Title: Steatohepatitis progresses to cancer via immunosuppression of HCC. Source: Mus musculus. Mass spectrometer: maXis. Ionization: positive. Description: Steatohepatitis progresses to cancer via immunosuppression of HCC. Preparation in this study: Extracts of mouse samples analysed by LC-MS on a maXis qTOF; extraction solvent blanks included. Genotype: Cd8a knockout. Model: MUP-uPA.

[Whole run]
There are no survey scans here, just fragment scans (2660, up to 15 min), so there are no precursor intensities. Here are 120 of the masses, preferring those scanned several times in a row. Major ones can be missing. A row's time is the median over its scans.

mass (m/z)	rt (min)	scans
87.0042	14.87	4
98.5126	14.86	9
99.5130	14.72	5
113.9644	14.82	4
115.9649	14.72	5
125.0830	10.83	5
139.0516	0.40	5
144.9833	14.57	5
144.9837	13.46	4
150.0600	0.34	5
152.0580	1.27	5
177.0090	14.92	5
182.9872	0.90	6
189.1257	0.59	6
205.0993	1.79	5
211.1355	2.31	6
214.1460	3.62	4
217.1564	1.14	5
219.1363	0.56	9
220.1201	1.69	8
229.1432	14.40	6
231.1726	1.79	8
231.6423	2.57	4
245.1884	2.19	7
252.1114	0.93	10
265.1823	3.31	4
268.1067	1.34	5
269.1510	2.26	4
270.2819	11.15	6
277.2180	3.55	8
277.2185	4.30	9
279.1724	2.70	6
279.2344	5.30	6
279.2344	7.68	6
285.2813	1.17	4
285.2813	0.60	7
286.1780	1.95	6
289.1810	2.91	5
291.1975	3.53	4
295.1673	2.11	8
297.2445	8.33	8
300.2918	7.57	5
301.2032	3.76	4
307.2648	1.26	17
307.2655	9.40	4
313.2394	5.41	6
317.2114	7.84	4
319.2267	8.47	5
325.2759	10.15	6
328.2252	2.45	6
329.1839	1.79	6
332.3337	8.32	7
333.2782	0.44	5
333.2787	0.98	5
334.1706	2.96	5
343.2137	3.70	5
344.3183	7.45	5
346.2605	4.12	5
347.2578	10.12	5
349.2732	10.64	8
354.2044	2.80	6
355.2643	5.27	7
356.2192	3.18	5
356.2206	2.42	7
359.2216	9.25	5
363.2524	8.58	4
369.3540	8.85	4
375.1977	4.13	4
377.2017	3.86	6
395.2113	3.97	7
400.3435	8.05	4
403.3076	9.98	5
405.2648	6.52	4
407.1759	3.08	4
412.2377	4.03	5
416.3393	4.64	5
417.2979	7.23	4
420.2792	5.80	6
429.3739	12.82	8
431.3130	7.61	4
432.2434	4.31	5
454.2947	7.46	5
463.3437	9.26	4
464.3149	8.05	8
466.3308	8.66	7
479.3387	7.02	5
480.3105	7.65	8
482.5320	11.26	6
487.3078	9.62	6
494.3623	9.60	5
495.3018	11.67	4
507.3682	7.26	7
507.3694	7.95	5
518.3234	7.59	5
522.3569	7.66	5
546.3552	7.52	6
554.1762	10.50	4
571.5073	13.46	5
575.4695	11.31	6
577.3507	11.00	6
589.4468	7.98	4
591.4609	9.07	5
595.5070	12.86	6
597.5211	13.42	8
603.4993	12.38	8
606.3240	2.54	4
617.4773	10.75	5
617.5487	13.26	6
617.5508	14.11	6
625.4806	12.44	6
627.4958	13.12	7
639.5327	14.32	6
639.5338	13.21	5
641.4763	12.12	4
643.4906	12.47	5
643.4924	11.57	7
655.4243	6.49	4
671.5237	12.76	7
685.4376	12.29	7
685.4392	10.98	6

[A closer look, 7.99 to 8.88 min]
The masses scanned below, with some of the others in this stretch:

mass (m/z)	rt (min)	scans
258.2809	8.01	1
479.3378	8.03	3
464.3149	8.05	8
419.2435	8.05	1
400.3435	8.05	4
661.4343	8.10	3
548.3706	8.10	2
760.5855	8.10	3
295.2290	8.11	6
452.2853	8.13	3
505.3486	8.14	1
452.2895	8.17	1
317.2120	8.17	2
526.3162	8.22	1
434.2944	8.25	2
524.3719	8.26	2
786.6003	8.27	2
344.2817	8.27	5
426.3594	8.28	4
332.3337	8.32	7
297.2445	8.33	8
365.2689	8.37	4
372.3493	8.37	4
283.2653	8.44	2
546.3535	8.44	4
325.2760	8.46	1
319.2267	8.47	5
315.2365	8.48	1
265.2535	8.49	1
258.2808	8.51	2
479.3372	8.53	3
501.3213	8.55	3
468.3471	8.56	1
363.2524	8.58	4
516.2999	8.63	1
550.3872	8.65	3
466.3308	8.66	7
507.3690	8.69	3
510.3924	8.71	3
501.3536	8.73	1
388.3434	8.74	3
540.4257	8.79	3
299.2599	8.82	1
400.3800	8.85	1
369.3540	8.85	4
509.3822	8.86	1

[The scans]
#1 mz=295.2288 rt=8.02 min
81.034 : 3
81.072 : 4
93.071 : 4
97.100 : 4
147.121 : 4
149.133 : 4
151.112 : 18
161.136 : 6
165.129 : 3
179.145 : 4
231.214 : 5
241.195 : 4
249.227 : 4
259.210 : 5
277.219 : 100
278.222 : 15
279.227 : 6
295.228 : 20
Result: Likely the lipid FA 18:3;O (C18H30O3, [M+H]+).
Peak assignments: 81.072 = C6H9+ | 149.133 = C11H17+ loss of C7H14O3 | 151.112 = C10H15O+ loss of C8H16O2 | 277.219 = C18H29O2+ loss of H2O | 295.228 = C18H31O3+ precursor

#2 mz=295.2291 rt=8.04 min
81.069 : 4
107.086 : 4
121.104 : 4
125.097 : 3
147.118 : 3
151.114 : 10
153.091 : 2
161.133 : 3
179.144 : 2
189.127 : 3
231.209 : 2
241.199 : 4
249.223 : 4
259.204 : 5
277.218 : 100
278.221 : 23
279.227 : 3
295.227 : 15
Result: Likely the lipid FA 18:3;O (C18H30O3, [M+H]+).
Peak assignments: 107.086 = C8H11+ loss of C10H20O3 | 249.223 = C17H29O+ loss of CH2O2 | 259.204 = C18H27O+ loss of 2 H2O | 277.218 = C18H29O2+ loss of H2O | 295.227 = C18H31O3+ precursor

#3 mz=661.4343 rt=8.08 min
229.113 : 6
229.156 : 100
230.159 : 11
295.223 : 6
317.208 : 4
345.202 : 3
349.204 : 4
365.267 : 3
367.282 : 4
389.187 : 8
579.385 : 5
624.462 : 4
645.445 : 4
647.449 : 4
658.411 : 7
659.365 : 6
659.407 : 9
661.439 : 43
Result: Ion formula probably C36H61N4O5S+. A better scan would help confirm this.
Peak assignments: 229.156 = C11H21N2O3+ | 661.439 = C36H61N4O5S+ precursor

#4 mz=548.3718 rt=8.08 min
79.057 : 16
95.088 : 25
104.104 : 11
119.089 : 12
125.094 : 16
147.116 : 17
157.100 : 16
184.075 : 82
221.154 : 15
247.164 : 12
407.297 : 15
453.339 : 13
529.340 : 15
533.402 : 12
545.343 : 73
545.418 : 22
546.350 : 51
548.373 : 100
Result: Tentatively the lipid LPC 20:2 (C28H54NO7P, [M+H]+).

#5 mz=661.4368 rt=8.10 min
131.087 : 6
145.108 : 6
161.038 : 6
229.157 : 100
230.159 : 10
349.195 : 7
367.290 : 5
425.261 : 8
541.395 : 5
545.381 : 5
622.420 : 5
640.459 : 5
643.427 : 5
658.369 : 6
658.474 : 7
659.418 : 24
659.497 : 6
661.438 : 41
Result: Ion formula probably C36H61N4O5S+. A better scan would help confirm this.
Peak assignments: 131.087 = C7H15S+ | 145.108 = C5H13N4O+ | 229.157 = C16H21O+ | 622.420 = C34H60N3O5S+ loss of C2HN | 643.427 = C36H59N4O4S+ loss of H2O | 661.438 = C36H61N4O5S+ precursor

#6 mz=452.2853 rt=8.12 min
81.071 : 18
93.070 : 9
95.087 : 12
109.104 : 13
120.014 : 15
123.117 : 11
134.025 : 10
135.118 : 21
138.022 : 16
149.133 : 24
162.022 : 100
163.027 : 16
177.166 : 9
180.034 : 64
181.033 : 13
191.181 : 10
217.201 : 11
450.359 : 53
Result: [M+H]+ of C25H41NO4S; best candidate, uncertain: CC(=O)NC(CS(=O)CC=C(C)CCC=C(C)CCC=C(C)CCC=C(C)C)C(=O)O.
Chance of each structure for C25H41NO4S [M+H]+: CC(=O)NC(CS(=O)CC=C(C)CCC=C(C)CCC=C(C)CCC=C(C)C)C(=O)O (0.50) | other (0.50)
Peak assignments: 81.071 = C6H9+ | 93.070 = C7H9+ | 95.087 = C7H11+ | 123.117 = C9H15+ | 134.025 = C7H4NO2+ | 135.118 = C10H15+ | 138.022 = C3H8NO3S+ | 149.133 = C11H17+ | 162.022 = C5H8NO3S+ | 180.034 = C5H10NO4S+ | 181.033 = C9H9O2S+ | 191.181 = C14H23+

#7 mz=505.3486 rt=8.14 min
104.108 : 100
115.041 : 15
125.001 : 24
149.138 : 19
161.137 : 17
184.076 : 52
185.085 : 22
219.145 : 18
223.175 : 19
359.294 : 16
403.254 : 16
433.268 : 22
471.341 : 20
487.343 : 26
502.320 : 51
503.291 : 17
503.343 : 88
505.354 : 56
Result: Mass differences fit C6H10O4 to 359.294. Small ions: 149.138 C5H17N4O+, 104.108 C5H14NO+. Possible markers: 104.108 (choline).

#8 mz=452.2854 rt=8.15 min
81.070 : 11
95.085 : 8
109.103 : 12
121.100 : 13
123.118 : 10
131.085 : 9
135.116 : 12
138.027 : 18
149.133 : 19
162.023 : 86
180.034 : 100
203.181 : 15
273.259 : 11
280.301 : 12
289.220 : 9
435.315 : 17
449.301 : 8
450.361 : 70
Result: [M+H]+ of C25H41NO4S; best candidate, uncertain: CC(=O)NC(CS(=O)CC=C(C)CCC=C(C)CCC=C(C)CCC=C(C)C)C(=O)O.
Chance of each structure for C25H41NO4S [M+H]+: CC(=O)NC(CS(=O)CC=C(C)CCC=C(C)CCC=C(C)CCC=C(C)C)C(=O)O (0.51) | other (0.49)
Peak assignments: 81.070 = C6H9+ | 95.085 = C7H11+ | 121.100 = C9H13+ | 123.118 = C9H15+ | 131.085 = C10H11+ | 135.116 = C10H15+ | 149.133 = C11H17+ | 162.023 = C5H8NO3S+ | 180.034 = C5H10NO4S+ | 280.301 = C19H38N+ loss of C6H4O4S | 289.220 = C16H33O2S+ loss of C9H9NO2

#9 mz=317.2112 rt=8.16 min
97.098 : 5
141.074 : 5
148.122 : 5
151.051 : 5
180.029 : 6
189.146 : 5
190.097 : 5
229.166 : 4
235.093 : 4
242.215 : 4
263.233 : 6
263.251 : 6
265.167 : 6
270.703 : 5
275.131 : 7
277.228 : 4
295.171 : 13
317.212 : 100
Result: Ion formula probably C20H29O3+. A better scan would help confirm this.

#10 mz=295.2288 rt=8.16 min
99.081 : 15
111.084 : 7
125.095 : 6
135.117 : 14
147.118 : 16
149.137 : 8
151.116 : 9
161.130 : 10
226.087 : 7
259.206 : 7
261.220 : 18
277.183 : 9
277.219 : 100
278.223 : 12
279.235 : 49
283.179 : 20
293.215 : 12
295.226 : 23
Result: Ion formula probably C18H31O3+.

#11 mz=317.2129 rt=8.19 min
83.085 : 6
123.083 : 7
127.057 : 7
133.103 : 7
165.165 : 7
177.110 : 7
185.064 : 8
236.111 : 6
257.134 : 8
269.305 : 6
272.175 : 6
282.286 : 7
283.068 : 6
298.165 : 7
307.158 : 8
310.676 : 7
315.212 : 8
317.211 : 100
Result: Ion formula probably C20H29O3+. A better scan would help confirm this.

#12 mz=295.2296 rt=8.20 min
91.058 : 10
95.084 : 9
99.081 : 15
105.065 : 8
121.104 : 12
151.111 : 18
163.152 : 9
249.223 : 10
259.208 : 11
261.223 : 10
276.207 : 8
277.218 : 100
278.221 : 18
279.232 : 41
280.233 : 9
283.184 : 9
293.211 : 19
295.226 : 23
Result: Ion formula probably C18H31O3+. Likely class: Fatty Acyls.
Peak assignments: 99.081 = C6H11O+ loss of C12H20O2 | 151.111 = C10H15O+ loss of C8H16O2 | 249.223 = C17H29O+ loss of CH2O2 | 259.208 = C18H27O+ loss of 2 H2O | 277.218 = C18H29O2+ loss of H2O | 295.226 = C18H31O3+ precursor

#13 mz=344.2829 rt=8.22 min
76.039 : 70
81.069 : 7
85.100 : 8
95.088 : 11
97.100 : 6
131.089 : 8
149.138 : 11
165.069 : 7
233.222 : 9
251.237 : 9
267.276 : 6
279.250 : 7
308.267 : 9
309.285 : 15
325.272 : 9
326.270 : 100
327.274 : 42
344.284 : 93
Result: Mass differences fit H2O to 326.270. Tentative formulas, best first: C19H38NO4+, score 0.80. The first would be C19H37NO4 as [M+H]+. Under C19H38NO4+: peaks explained: 326.270 C19H36NO3+, 251.237 C17H31O+, 97.100 C7H13+, 85.100 C6H13+, 81.069 C6H9+, 76.039 C2H6NO2+. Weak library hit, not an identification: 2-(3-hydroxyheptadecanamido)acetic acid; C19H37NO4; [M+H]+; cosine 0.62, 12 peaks.

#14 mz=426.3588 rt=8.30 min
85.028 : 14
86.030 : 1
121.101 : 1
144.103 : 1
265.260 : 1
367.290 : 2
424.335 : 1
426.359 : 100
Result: Composition C25H48NO4+; not identified further. Likely class: Fatty Acyls.
Peak assignments: 85.028 = C4H5O2+ | 121.101 = C9H13+ | 144.103 = C7H14NO2+ | 426.359 = C25H48NO4+ precursor

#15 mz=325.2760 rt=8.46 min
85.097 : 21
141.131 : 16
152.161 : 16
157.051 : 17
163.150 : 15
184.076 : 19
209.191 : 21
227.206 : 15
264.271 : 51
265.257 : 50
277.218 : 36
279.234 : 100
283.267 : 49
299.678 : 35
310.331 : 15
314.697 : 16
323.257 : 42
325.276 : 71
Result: Composition C20H37O3+; not identified further. A better scan would help confirm this. Some main peaks are unassigned, so the spectrum may be mixed.

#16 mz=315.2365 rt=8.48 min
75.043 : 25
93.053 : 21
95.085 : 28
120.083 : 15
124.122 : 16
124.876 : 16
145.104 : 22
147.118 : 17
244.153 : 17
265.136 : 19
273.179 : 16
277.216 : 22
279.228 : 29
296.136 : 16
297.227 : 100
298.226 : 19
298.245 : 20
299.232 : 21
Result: Mass differences fit H2O to 297.227. Small ions: 93.053 C3H9O3+, 75.043 C3H7O2+. Tentative formulas, best first: C15H31N4O3+, score 0.34; C18H35O2S+, score 0.09.

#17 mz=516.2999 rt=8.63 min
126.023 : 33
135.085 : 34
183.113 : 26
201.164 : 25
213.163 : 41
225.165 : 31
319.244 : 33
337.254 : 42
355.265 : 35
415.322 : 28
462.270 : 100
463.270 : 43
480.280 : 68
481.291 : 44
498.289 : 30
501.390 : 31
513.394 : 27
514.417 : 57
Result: Ion formula probably C26H46NO7S+. Likely class: Steroids and steroid derivatives.
Peak assignments: 126.023 = C2H8NO3S+ | 135.085 = C6H15OS+ | 201.164 = C15H21+ | 213.163 = C16H21+ | 462.270 = C26H40NO4S+ loss of 3 H2O | 463.270 = C23H43O7S+ loss of C3H3N | 480.280 = C26H42NO5S+ loss of 2 H2O | 498.289 = C26H44NO6S+ loss of H2O

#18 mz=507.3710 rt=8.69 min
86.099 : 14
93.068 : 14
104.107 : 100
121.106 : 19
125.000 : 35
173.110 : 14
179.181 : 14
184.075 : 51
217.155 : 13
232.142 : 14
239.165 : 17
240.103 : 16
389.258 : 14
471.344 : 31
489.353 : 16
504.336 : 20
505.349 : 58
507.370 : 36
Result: Small ions: 104.107 C5H14NO+. Possible markers: 104.107 (choline).

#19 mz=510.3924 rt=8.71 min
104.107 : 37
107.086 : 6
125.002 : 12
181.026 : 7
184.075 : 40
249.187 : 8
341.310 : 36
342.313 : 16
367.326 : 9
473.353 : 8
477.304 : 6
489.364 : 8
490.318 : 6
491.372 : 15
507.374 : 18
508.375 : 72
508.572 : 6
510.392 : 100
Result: Composition C26H57NO6P+; not identified further.

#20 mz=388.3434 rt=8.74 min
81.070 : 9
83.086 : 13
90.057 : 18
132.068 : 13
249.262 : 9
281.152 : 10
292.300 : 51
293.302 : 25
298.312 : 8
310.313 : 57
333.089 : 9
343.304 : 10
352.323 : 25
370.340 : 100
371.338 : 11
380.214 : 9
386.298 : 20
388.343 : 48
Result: Ion formula probably C22H46NO4+. A better scan would help confirm this.

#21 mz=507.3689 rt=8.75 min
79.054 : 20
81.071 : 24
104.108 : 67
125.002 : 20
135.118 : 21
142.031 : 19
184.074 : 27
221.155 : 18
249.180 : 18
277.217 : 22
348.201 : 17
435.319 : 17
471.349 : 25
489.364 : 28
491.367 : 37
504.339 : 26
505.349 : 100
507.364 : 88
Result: Ion formula probably C30H51O6+.

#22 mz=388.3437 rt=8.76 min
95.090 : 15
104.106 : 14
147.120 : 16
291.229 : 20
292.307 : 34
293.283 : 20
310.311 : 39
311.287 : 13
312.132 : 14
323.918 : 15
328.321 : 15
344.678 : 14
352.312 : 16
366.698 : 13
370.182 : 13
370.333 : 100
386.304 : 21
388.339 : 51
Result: Ion formula probably C22H46NO4+. Some main peaks are unassigned, so the spectrum may be mixed.

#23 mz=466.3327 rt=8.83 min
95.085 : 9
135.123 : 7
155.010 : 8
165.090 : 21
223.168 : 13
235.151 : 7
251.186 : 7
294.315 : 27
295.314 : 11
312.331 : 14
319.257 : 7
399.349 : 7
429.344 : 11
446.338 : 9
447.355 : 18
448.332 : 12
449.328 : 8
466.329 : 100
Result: Composition C23H49NO6P+; not identified further. A better scan would help confirm this.

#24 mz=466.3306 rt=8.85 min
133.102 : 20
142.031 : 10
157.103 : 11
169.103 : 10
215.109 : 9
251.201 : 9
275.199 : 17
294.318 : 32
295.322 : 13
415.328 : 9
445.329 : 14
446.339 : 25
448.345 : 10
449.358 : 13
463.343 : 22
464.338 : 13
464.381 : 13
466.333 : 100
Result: Composition C23H49NO6P+; not identified further. A better scan would help confirm this.

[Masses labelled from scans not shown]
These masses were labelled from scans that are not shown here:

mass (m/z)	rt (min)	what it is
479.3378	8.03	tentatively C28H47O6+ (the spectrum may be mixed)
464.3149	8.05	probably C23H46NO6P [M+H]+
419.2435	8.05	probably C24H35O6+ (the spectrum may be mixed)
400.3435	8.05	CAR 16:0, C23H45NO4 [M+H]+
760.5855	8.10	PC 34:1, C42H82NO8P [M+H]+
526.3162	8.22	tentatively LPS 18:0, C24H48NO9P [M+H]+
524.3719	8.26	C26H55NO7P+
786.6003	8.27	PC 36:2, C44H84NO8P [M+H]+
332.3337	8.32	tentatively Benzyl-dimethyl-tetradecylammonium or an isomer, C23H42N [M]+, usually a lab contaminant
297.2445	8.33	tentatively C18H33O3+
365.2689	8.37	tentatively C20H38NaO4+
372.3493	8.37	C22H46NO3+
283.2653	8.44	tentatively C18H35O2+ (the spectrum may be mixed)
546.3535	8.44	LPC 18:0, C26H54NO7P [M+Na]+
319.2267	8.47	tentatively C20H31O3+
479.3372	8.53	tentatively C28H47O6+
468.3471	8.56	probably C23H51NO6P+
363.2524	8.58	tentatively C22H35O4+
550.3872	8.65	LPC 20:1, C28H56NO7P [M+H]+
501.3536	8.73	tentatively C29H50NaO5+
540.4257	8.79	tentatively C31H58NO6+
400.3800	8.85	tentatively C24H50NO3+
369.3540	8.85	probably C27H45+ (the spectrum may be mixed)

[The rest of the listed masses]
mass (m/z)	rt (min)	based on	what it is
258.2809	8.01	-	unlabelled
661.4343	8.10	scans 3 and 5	tentatively C36H61N4O5S+
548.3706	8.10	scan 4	tentatively LPC 20:2, C28H54NO7P [M+H]+
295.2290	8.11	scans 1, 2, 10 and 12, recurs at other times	likely FA 18:3;O, C18H30O3 [M+H]+ (perhaps background, or a peak's tail)
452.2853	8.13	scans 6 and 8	tentatively CC(=O)NC(CS(=O)CC=C(C)CCC=C(C)CCC=C(C)CCC=C(C)C)C(=O)O, C25H41NO4S [M+H]+
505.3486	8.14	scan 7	unlabelled
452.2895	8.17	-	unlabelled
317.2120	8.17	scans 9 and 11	tentatively C20H29O3+
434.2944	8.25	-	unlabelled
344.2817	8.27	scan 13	unlabelled
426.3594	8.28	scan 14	C25H48NO4+
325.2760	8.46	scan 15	probably C20H37O3+ (the spectrum may be mixed)
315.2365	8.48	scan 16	unlabelled
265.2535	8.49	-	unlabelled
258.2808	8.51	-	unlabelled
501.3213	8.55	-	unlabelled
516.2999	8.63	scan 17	tentatively C26H46NO7S+
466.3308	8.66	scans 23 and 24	probably C23H49NO6P+
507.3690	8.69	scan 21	tentatively C30H51O6+
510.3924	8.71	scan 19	probably C26H57NO6P+
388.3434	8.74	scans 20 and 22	tentatively C22H46NO4+
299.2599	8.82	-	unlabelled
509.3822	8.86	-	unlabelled